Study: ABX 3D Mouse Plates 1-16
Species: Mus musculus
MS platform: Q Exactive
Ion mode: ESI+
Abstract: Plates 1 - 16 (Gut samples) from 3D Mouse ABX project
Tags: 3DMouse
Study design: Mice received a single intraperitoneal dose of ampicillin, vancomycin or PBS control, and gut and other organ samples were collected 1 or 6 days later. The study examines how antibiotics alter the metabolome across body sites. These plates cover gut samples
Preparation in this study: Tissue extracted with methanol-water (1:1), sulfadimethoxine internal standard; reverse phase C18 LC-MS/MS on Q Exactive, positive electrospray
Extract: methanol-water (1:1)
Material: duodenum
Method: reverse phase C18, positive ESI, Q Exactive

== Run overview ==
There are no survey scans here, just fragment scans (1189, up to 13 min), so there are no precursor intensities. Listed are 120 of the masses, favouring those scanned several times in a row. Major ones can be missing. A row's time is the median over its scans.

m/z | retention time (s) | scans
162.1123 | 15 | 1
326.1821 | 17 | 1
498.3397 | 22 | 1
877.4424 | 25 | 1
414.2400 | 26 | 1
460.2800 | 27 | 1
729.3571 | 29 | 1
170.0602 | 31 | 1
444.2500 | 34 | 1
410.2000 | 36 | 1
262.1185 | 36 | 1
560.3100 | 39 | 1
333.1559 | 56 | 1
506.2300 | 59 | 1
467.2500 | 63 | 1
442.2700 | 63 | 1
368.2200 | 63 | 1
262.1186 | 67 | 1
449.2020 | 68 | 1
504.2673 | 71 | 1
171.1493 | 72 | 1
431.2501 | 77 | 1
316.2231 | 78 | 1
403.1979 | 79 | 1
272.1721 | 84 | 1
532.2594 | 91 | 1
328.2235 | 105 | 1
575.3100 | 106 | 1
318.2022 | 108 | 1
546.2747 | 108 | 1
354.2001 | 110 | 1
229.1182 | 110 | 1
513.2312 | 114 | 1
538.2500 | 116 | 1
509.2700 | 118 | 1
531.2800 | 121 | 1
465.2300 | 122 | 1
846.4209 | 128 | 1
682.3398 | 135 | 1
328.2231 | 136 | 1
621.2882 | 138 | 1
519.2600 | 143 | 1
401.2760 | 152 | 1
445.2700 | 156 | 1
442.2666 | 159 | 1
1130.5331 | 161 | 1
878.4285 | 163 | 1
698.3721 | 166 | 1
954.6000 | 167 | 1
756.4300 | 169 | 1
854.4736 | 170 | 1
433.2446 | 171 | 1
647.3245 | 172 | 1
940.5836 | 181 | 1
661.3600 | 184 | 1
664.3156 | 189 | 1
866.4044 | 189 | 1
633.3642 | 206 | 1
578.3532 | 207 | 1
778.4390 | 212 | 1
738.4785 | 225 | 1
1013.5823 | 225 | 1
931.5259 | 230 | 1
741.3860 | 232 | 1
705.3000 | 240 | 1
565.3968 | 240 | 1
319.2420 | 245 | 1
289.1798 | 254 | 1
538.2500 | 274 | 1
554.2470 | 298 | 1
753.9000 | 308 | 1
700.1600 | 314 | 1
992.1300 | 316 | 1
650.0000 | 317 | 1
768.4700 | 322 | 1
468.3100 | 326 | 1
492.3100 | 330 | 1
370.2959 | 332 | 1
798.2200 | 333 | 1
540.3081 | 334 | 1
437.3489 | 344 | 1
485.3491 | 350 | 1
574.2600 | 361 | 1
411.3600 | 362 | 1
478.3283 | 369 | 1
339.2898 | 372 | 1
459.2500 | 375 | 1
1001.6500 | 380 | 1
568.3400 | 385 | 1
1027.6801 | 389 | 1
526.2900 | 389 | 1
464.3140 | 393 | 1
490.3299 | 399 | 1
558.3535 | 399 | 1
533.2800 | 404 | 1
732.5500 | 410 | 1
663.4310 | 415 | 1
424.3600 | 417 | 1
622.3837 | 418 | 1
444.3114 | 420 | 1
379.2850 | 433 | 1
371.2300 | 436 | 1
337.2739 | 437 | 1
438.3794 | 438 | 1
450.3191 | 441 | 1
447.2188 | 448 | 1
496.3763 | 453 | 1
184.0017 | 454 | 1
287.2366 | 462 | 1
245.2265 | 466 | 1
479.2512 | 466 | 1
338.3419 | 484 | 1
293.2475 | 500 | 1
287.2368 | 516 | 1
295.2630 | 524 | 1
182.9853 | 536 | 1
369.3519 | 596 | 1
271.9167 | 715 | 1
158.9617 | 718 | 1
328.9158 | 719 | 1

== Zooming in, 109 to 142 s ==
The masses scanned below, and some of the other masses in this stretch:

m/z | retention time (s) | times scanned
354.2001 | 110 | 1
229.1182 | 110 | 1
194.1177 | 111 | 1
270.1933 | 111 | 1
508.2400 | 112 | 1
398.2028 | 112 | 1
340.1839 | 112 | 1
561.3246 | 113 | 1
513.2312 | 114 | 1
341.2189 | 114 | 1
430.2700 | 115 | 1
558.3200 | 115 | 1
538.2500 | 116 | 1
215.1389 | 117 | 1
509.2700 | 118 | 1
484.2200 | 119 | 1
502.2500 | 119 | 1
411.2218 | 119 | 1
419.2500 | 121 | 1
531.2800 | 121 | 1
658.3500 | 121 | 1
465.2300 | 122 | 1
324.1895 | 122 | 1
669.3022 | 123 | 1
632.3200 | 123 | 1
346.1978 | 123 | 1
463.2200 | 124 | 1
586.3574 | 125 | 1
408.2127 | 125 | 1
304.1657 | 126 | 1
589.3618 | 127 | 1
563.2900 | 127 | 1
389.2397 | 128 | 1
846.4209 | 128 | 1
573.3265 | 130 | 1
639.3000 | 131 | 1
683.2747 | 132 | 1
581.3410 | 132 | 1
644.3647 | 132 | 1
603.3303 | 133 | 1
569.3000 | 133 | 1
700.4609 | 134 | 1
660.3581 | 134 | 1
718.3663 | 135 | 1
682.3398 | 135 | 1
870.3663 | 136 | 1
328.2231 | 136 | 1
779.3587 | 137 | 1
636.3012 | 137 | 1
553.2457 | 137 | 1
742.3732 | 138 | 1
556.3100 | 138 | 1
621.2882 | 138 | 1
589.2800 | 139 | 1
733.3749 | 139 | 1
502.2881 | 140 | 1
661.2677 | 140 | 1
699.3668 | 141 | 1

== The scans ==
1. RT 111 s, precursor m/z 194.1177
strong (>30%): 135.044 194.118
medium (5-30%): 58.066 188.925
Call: Tentatively (4-carboxyphenyl)methyl-trimethylazanium, C[N+](C)(C)Cc1ccc(C(=O)O)cc1 (C11H16NO2, [M]+).
Fragment ions:
- m/z 58.066 C3H8N+
- m/z 135.044 C8H7O2+
- m/z 194.118 C11H16NO2+ (precursor)
Ranked candidates for C11H16NO2 [M]+:
- (4-carboxyphenyl)methyl-trimethylazanium, C[N+](C)(C)Cc1ccc(C(=O)O)cc1: 0.58
- (3-carboxyphenyl)methyl-trimethylazanium, C[N+](C)(C)Cc1cccc(C(=O)O)c1: 0.06
- other: 0.36

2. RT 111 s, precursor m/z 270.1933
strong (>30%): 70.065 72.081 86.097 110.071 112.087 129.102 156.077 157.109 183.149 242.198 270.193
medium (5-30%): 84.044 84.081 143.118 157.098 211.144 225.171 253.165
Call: [M+H-H2O]+ of C12H25N5O3; a weak lead is CCC(C)C(NC(=O)C(N)CCCN=C(N)N)C(=O)O or something close to it. Class: Carboxylic acids and derivatives.
Fragment ions:
- m/z 70.065 C4H8N+
- m/z 72.081 C4H10N+
- m/z 84.044 C4H6NO+
- m/z 84.081 C5H10N+
- m/z 86.097 C5H12N+
- m/z 110.071 C5H8N3+
- m/z 112.087 C5H10N3+
- m/z 143.118 C7H15N2O+
- m/z 156.077 C6H10N3O2+
- m/z 157.098 C7H13N2O2+
- m/z 157.109 C6H13N4O+
- m/z 183.149 C10H19N2O+
- m/z 211.144 C11H19N2O2+
- m/z 225.171 C11H21N4O+
- m/z 242.198 C11H24N5O+
- m/z 253.165 C12H21N4O2+
- m/z 270.193 C12H24N5O2+ (precursor)

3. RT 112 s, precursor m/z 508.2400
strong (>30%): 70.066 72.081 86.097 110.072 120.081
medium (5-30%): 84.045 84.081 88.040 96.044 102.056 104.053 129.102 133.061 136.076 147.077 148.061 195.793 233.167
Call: [M+H]+ of C23H33N5O8; a weak lead is Asn-Leu-Phe-Asp, CC(C)CC(NC(=O)C(N)CC(N)=O)C(=O)NC(Cc1ccccc1)C(=O)NC(CC(=O)O)C(=O)O or something close to it.
Fragment ions:
- m/z 70.066 C4H8N+
- m/z 72.081 C4H10N+
- m/z 84.045 C4H6NO+
- m/z 84.081 C5H10N+
- m/z 86.097 C5H12N+
- m/z 88.040 C3H6NO2+
- m/z 96.044 C5H6NO+
- m/z 102.056 C4H8NO2+
- m/z 110.072 C5H8N3+
- m/z 120.081 C8H10N+
- m/z 133.061 C4H9N2O3+
- m/z 136.076 C8H10NO+
- m/z 147.077 C5H11N2O3+

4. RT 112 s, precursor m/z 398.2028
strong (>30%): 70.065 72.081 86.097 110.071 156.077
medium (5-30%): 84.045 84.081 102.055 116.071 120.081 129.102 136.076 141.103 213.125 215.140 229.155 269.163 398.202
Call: Likely formula C17H27N5O6 ([M+H]+, ion C17H28N5O6+). This scan alone may not settle the call.
Fragment ions:
- m/z 70.065 C4H8N+
- m/z 72.081 C4H10N+
- m/z 84.045 C4H6NO+
- m/z 84.081 C5H10N+
- m/z 86.097 C5H12N+
- m/z 102.055 C4H8NO2+
- m/z 110.071 C5H8N3+
- m/z 116.071 C5H10NO2+
- m/z 120.081 C8H10N+
- m/z 136.076 C8H10NO+
- m/z 141.103 C7H13N2O+
- m/z 156.077 C6H10N3O2+
- m/z 213.125 C10H17N2O3+
- m/z 215.140 C10H19N2O3+
- m/z 229.155 C11H21N2O3+
- m/z 398.202 C17H28N5O6+ (precursor)

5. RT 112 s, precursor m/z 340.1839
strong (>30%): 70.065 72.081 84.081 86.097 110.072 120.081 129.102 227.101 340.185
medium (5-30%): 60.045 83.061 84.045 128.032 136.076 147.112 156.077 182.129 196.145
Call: Likely formula C14H27N3O5 ([M+Na]+, ion C14H27N3NaO5+).
Fragment ions:
- m/z 60.045 C2H6NO+
- m/z 70.065 C4H8N+
- m/z 72.081 C4H10N+
- m/z 83.061 C4H7N2+
- m/z 84.045 C4H6NO+
- m/z 84.081 C5H10N+
- m/z 86.097 C5H12N+
- m/z 110.072 C5H8N3+
- m/z 120.081 C8H10N+
- m/z 128.032 C3H7NNaO3+
- m/z 136.076 C8H10NO+
- m/z 147.112 C6H15N2O2+
- m/z 156.077 C6H10N3O2+
- m/z 182.129 C9H16N3O+
- m/z 196.145 C10H18N3O+
- m/z 227.101 C8H16N2NaO4+
- m/z 340.185 C14H27N3NaO5+ (precursor)

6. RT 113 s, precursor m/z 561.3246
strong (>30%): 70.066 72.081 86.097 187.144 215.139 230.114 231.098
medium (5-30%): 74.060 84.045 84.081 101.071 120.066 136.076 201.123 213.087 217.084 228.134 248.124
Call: Likely formula C24H44N6O9 ([M+H]+, ion C24H45N6O9+).
Fragment ions:
- m/z 70.066 C4H8N+
- m/z 72.081 C4H10N+
- m/z 74.060 C3H8NO+
- m/z 84.045 C4H6NO+
- m/z 84.081 C5H10N+
- m/z 86.097 C5H12N+
- m/z 101.071 C4H9N2O+
- m/z 120.066 C4H10NO3+
- m/z 136.076 C8H10NO+
- m/z 187.144 C9H19N2O2+
- m/z 201.123 C9H17N2O3+
- m/z 213.087 C9H13N2O4+
- m/z 215.139 C10H19N2O3+
- m/z 217.084 C9H9N6O+
- m/z 228.134 C10H18N3O3+
- m/z 230.114 C9H16N3O4+
- m/z 231.098 C9H15N2O5+
- m/z 248.124 C9H18N3O5+

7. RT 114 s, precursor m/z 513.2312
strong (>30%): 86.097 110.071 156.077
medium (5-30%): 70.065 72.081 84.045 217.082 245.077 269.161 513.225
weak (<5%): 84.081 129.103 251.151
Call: Composition C21H33N6O9+; not identified further.
Fragment ions:
- m/z 70.065 C4H8N+
- m/z 72.081 C4H10N+
- m/z 84.045 C4H6NO+
- m/z 84.081 C5H10N+
- m/z 86.097 C5H12N+
- m/z 110.071 C5H8N3+
- m/z 156.077 C6H10N3O2+
- m/z 217.082 C8H13N2O5+
- m/z 245.077 C9H13N2O6+
- m/z 251.151 C12H19N4O2+
- m/z 513.225 C21H33N6O9+ (precursor)

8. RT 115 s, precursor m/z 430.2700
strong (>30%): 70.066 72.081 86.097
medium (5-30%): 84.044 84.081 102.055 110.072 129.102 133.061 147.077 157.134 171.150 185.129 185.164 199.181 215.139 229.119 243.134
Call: Candidate ion formulas, none certain: C24H36N3O4+ 0.60. The first would be C24H35N3O4 as [M+H]+. Under C24H36N3O4+: assigned ions: 243.134 C11H19N2O4+, 229.119 C10H17N2O4+, 215.139 C10H19N2O3+, 199.181 C11H23N2O+, 185.164 C10H21N2O+, 185.129 C9H17N2O2+, 171.150 C9H19N2O+, 157.134 C8H17N2O+, 147.077 C5H11N2O3+, 133.061 C4H9N2O3+, 110.072 C5H8N3+, 102.055 C4H8NO2+, 86.097 C5H12N+, 84.081 C5H10N+, 84.044 C4H6NO+, 72.081 C4H10N+, 70.066 C4H8N+. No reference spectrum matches.

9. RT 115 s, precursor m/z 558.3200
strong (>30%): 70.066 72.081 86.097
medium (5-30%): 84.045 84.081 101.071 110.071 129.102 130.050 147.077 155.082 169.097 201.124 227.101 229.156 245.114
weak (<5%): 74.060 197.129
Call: Fragments with one fitting formula: 155.082 C7H11N2O2+, 147.077 C5H11N2O3+, 130.050 C5H8NO3+, 110.071 C5H8N3+, 101.071 C4H9N2O+, 86.097 C5H12N+, 84.081 C5H10N+, 84.045 C4H6NO+, 72.081 C4H10N+, 70.066 C4H8N+. No confident formula. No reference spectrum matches.

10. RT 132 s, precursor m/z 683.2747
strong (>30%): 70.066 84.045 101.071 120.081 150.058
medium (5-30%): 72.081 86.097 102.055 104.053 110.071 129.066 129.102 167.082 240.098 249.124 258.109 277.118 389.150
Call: Likely formula C29H42N6O11S ([M+H]+, ion C29H43N6O11S+).
Fragment ions:
- m/z 70.066 C4H8N+
- m/z 72.081 C4H10N+
- m/z 84.045 C4H6NO+
- m/z 86.097 C5H12N+
- m/z 101.071 C4H9N2O+
- m/z 102.055 C4H8NO2+
- m/z 104.053 C4H10NS+
- m/z 110.071 C5H8N3+
- m/z 120.081 C8H10N+
- m/z 129.066 C5H9N2O2+
- m/z 150.058 C5H12NO2S+
- m/z 167.082 C8H11N2O2+
- m/z 240.098 C10H14N3O4+
- m/z 249.124 C13H17N2O3+
- m/z 258.109 C10H16N3O5+
- m/z 277.118 C14H17N2O4+
Ranked candidates for C29H42N6O11S [M+H]+:
- CSCCC(NC(=O)C(CCC(=O)O)NC(=O)C(CCC(N)=O)NC(=O)C(CCC(=O)O)NC(=O)C(N)Cc1ccccc1)C(=O)O (in silico): 0.17
- other: 0.83

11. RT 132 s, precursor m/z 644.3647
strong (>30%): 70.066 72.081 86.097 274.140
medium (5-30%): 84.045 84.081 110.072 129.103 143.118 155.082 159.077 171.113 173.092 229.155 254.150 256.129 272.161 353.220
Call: Best ion formula, uncertain: C28H50N7O10+. This spectrum alone may not be enough to confirm it.
Fragment ions:
- m/z 70.066 C4H8N+
- m/z 72.081 C4H10N+
- m/z 84.045 C4H6NO+
- m/z 84.081 C5H10N+
- m/z 86.097 C5H12N+
- m/z 110.072 C5H8N3+
- m/z 143.118 C7H15N2O+
- m/z 155.082 C7H11N2O2+
- m/z 159.077 C6H11N2O3+
- m/z 171.113 C8H15N2O2+
- m/z 173.092 C7H13N2O3+
- m/z 229.155 C11H21N2O3+
- m/z 254.150 C12H20N3O3+
- m/z 256.129 C11H18N3O4+
- m/z 272.161 C12H22N3O4+
- m/z 274.140 C11H20N3O5+
- m/z 353.220 C17H29N4O4+

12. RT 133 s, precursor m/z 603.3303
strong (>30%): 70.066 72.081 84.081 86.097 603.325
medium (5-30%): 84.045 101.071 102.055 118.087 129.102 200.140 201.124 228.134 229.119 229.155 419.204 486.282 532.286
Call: Fragments with one fitting formula: 118.087 C5H12NO2+, 102.055 C4H8NO2+, 101.071 C4H9N2O+, 86.097 C5H12N+, 84.081 C5H10N+, 84.045 C4H6NO+, 72.081 C4H10N+, 70.066 C4H8N+. No confident formula. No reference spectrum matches.

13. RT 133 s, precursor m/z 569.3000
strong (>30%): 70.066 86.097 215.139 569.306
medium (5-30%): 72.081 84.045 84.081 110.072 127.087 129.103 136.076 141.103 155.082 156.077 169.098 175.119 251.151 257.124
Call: Fragments with one fitting formula: 169.098 C8H13N2O2+, 156.077 C6H10N3O2+, 155.082 C7H11N2O2+, 141.103 C7H13N2O+, 136.076 C8H10NO+, 127.087 C6H11N2O+, 110.072 C5H8N3+, 86.097 C5H12N+, 84.081 C5H10N+, 84.045 C4H6NO+, 72.081 C4H10N+, 70.066 C4H8N+. No confident formula. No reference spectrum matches.

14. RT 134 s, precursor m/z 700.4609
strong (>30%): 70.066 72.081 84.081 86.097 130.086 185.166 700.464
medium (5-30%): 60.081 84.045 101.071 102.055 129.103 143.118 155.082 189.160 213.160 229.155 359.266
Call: Fragments with one fitting formula: 155.082 C7H11N2O2+, 143.118 C7H15N2O+, 130.086 C6H12NO2+, 102.055 C4H8NO2+, 101.071 C4H9N2O+, 86.097 C5H12N+, 84.081 C5H10N+, 84.045 C4H6NO+, 72.081 C4H10N+, 70.066 C4H8N+, 60.081 C3H10N+. No confident formula. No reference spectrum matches.

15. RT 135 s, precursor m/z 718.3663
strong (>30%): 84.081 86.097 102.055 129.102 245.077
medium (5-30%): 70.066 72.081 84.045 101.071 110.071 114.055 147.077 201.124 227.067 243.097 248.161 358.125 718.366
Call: Best ion formula, uncertain: C30H52N7O13+.
Fragment ions:
- m/z 70.066 C4H8N+
- m/z 72.081 C4H10N+
- m/z 84.045 C4H6NO+
- m/z 84.081 C5H10N+
- m/z 86.097 C5H12N+
- m/z 101.071 C4H9N2O+
- m/z 102.055 C4H8NO2+
- m/z 110.071 C5H8N3+
- m/z 114.055 C5H8NO2+
- m/z 147.077 C5H11N2O3+
- m/z 201.124 C9H17N2O3+
- m/z 243.097 C10H15N2O5+
- m/z 245.077 C9H13N2O6+
- m/z 248.161 C10H22N3O4+
- m/z 718.366 C30H52N7O13+ (precursor)
Ranked candidates for C30H51N7O13 [M+H]+:
- CCC(C)C(NC(=O)C(CC(=O)O)NC(=O)C(CCC(=O)O)NC(=O)C(C)NC(C)=O)C(=O)NC(CCCCN)C(=O)NC(C(=O)O)C(C)O (in silico): 0.11
- other: 0.89

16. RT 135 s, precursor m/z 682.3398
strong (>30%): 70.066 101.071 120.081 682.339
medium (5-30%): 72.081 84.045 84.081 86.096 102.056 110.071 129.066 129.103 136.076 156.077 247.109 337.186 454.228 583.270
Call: Likely formula C28H49N7O11 ([M+Na]+, ion C28H49N7NaO11+). This ion alone may not settle the call.
Fragment ions:
- m/z 70.066 C4H8N+
- m/z 72.081 C4H10N+
- m/z 84.045 C4H6NO+
- m/z 84.081 C5H10N+
- m/z 86.096 C5H12N+
- m/z 101.071 C4H9N2O+
- m/z 102.056 C4H8NO2+
- m/z 110.071 C5H8N3+
- m/z 120.081 C8H10N+
- m/z 129.066 C5H9N2O2+
- m/z 136.076 C8H10NO+
- m/z 156.077 C6H10N3O2+
- m/z 583.270 C23H40N6NaO10+
- m/z 682.339 C28H49N7NaO11+ (precursor)

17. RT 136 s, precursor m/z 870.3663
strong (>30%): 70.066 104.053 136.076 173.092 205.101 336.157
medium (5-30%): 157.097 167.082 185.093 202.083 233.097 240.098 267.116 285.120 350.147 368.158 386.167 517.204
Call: Fragments with one fitting formula: 173.092 C7H13N2O3+, 167.082 C8H11N2O2+, 157.097 C7H13N2O2+, 136.076 C8H10NO+, 70.066 C4H8N+. No confident formula. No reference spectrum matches.

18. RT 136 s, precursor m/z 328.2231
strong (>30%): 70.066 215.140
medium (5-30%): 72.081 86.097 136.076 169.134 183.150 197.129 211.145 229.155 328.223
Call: Likely formula C16H29N3O4 ([M+H]+, ion C16H30N3O4+).
Fragment ions:
- m/z 70.066 C4H8N+
- m/z 72.081 C4H10N+
- m/z 86.097 C5H12N+
- m/z 136.076 C8H10NO+
- m/z 169.134 C9H17N2O+
- m/z 183.150 C10H19N2O+
- m/z 197.129 C10H17N2O2+
- m/z 211.145 C11H19N2O2+
- m/z 215.140 C10H19N2O3+
- m/z 229.155 C11H21N2O3+
- m/z 328.223 C16H30N3O4+ (precursor)
Ranked candidates for C16H29N3O4 [M+H]+:
- Ile-Pro-Val, CCC(C)C(N)C(=O)N1CCCC1C(=O)NC(C(=O)O)C(C)C: 0.28
- Leu-Pro-Val, CC(C)CC(N)C(=O)N1CCCC1C(=O)NC(C(=O)O)C(C)C: 0.10
- CCC(C)C(NC(=O)C1CCCN1C(=O)C(N)C(C)C)C(=O)O: 0.03
- other: 0.59

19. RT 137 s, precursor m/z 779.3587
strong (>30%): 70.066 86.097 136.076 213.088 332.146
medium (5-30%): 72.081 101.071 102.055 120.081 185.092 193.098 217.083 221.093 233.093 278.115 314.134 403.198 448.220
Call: Likely formula C34H50N8O13 ([M+H]+, ion C34H51N8O13+).
Fragment ions:
- m/z 70.066 C4H8N+
- m/z 72.081 C4H10N+
- m/z 86.097 C5H12N+
- m/z 101.071 C4H9N2O+
- m/z 102.055 C4H8NO2+
- m/z 120.081 C8H10N+
- m/z 136.076 C8H10NO+
- m/z 185.092 C8H13N2O3+
- m/z 193.098 C10H13N2O2+
- m/z 217.083 C9H9N6O+
- m/z 221.093 C11H13N2O3+
- m/z 233.093 C12H13N2O3+
- m/z 314.134 C13H20N3O6+

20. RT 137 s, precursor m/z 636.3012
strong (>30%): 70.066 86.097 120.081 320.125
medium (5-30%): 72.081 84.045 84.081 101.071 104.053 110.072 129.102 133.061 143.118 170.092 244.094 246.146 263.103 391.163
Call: Fragments with one fitting formula: 170.092 C7H12N3O2+, 143.118 C7H15N2O+, 120.081 C8H10N+, 110.072 C5H8N3+, 101.071 C4H9N2O+, 86.097 C5H12N+, 84.081 C5H10N+, 84.045 C4H6NO+, 72.081 C4H10N+, 70.066 C4H8N+. No confident formula. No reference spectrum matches.

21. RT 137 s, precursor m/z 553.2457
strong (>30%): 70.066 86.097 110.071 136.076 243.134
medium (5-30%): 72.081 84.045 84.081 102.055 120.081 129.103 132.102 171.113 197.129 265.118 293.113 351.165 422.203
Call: Likely formula C24H36N6O7S ([M+H]+, ion C24H37N6O7S+). This scan alone may not settle the call.
Fragment ions:
- m/z 70.066 C4H8N+
- m/z 72.081 C4H10N+
- m/z 84.045 C4H6NO+
- m/z 84.081 C5H10N+
- m/z 86.097 C5H12N+
- m/z 102.055 C4H8NO2+
- m/z 110.071 C5H8N3+
- m/z 120.081 C8H10N+
- m/z 132.102 C6H14NO2+
- m/z 136.076 C8H10NO+
- m/z 171.113 C8H15N2O2+
- m/z 197.129 C10H17N2O2+
- m/z 243.134 C11H19N2O4+
- m/z 265.118 C13H17N2O4+
- m/z 293.113 C14H17N2O5+
Ranked candidates for C24H36N6O7S [M+H]+:
- CSCCC(NC(=O)C(CCC(N)=O)NC(=O)C(CCC(N)=O)NC(=O)C(N)Cc1ccccc1)C(=O)O (in silico): 0.15
- other: 0.85

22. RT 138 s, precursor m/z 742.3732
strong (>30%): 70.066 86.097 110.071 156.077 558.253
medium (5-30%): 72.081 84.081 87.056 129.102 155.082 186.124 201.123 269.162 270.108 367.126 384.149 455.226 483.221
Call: Likely formula C31H51N9O12 ([M+H]+, ion C31H52N9O12+). This scan alone may not settle the call.
Fragment ions:
- m/z 70.066 C4H8N+
- m/z 72.081 C4H10N+
- m/z 84.081 C5H10N+
- m/z 86.097 C5H12N+
- m/z 87.056 C3H7N2O+
- m/z 110.071 C5H8N3+
- m/z 155.082 C7H11N2O2+
- m/z 156.077 C6H10N3O2+
- m/z 186.124 C8H16N3O2+
- m/z 201.123 C9H17N2O3+
- m/z 269.162 C12H21N4O3+
- m/z 270.108 C11H16N3O5+
- m/z 558.253 C22H36N7O10+

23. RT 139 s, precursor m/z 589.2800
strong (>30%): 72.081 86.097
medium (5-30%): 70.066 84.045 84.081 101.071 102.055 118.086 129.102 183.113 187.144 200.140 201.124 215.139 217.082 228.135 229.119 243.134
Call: Fragments with one fitting formula: 118.086 C5H12NO2+, 102.055 C4H8NO2+, 101.071 C4H9N2O+, 86.097 C5H12N+, 84.081 C5H10N+, 84.045 C4H6NO+, 72.081 C4H10N+, 70.066 C4H8N+. No confident formula. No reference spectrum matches.

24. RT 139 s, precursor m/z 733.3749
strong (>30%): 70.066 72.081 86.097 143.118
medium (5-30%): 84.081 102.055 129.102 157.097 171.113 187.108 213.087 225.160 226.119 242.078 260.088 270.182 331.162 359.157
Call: Fragments with one fitting formula: 171.113 C8H15N2O2+, 157.097 C7H13N2O2+, 143.118 C7H15N2O+, 102.055 C4H8NO2+, 86.097 C5H12N+, 84.081 C5H10N+, 72.081 C4H10N+, 70.066 C4H8N+. No confident formula. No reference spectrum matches.

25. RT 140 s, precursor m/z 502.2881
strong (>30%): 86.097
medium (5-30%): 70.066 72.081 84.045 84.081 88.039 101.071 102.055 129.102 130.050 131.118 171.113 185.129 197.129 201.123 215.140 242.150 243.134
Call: Best ion formula, uncertain: C22H40N5O8+.
Fragment ions:
- m/z 70.066 C4H8N+
- m/z 72.081 C4H10N+
- m/z 84.045 C4H6NO+
- m/z 84.081 C5H10N+
- m/z 86.097 C5H12N+
- m/z 88.039 C3H6NO2+
- m/z 101.071 C4H9N2O+
- m/z 102.055 C4H8NO2+
- m/z 130.050 C5H8NO3+
- m/z 131.118 C6H15N2O+
- m/z 171.113 C8H15N2O2+
- m/z 185.129 C9H17N2O2+
- m/z 197.129 C10H17N2O2+
- m/z 201.123 C9H17N2O3+
- m/z 215.140 C10H19N2O3+
- m/z 242.150 C11H20N3O3+
- m/z 243.134 C11H19N2O4+

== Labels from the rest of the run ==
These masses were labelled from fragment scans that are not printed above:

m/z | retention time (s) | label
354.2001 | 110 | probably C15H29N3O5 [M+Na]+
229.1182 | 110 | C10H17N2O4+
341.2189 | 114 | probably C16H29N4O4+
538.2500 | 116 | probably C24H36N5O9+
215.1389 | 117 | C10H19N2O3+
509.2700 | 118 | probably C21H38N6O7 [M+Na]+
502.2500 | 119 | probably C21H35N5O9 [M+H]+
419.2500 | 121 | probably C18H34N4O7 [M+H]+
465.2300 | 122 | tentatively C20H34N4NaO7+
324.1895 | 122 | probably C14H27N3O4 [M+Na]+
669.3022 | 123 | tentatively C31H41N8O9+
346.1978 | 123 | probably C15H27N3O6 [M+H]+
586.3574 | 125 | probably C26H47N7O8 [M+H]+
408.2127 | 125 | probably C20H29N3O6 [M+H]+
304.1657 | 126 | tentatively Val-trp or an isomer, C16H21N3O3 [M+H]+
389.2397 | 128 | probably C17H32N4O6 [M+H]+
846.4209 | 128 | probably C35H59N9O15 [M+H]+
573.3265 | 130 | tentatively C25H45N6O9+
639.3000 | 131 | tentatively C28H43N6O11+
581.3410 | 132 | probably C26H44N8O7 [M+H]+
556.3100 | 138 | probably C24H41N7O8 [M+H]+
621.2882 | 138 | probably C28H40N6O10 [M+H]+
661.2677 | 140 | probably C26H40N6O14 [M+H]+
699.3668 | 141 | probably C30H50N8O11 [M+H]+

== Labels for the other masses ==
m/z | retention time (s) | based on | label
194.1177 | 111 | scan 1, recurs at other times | tentatively (4-carboxyphenyl)methyl-trimethylazanium, C11H16NO2 [M]+, usually a lab contaminant (perhaps background, or a peak's tail)
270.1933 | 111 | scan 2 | tentatively CCC(C)C(NC(=O)C(N)CCCN=C(N)N)C(=O)O or an isomer, C12H25N5O3 [M+H-H2O]+
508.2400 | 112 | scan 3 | tentatively Asn-Leu-Phe-Asp or an isomer, C23H33N5O8 [M+H]+
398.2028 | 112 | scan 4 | probably C17H27N5O6 [M+H]+
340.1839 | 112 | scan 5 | probably C14H27N3O5 [M+Na]+
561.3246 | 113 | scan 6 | probably C24H44N6O9 [M+H]+
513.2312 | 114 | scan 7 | C21H33N6O9+
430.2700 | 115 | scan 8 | not assigned
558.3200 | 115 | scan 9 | not assigned
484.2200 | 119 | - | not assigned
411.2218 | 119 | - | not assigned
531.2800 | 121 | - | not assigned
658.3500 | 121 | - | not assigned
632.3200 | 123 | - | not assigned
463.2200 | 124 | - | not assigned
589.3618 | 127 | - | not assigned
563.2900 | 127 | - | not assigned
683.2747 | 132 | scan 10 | probably C29H42N6O11S [M+H]+
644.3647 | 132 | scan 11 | tentatively C28H50N7O10+
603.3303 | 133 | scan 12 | not assigned
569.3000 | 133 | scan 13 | not assigned
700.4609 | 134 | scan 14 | not assigned
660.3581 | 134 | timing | probably [M+H]+ of the molecule that gives 682.3398 (C28H49N7O11)
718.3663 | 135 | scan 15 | tentatively C30H52N7O13+
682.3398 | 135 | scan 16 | probably C28H49N7O11 [M+Na]+
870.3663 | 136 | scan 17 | not assigned
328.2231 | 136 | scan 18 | probably C16H29N3O4 [M+H]+
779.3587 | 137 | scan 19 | probably C34H50N8O13 [M+H]+
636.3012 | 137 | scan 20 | not assigned
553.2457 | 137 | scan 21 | probably C24H36N6O7S [M+H]+
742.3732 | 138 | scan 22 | probably C31H51N9O12 [M+H]+
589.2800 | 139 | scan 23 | not assigned
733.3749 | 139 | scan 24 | not assigned
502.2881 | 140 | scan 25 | tentatively C22H40N5O8+

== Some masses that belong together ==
- At 135 s, 2 masses probably come from one molecule, C28H49N7O11: 682.3398 [M+Na]+ and 660.3581 [M+H]+.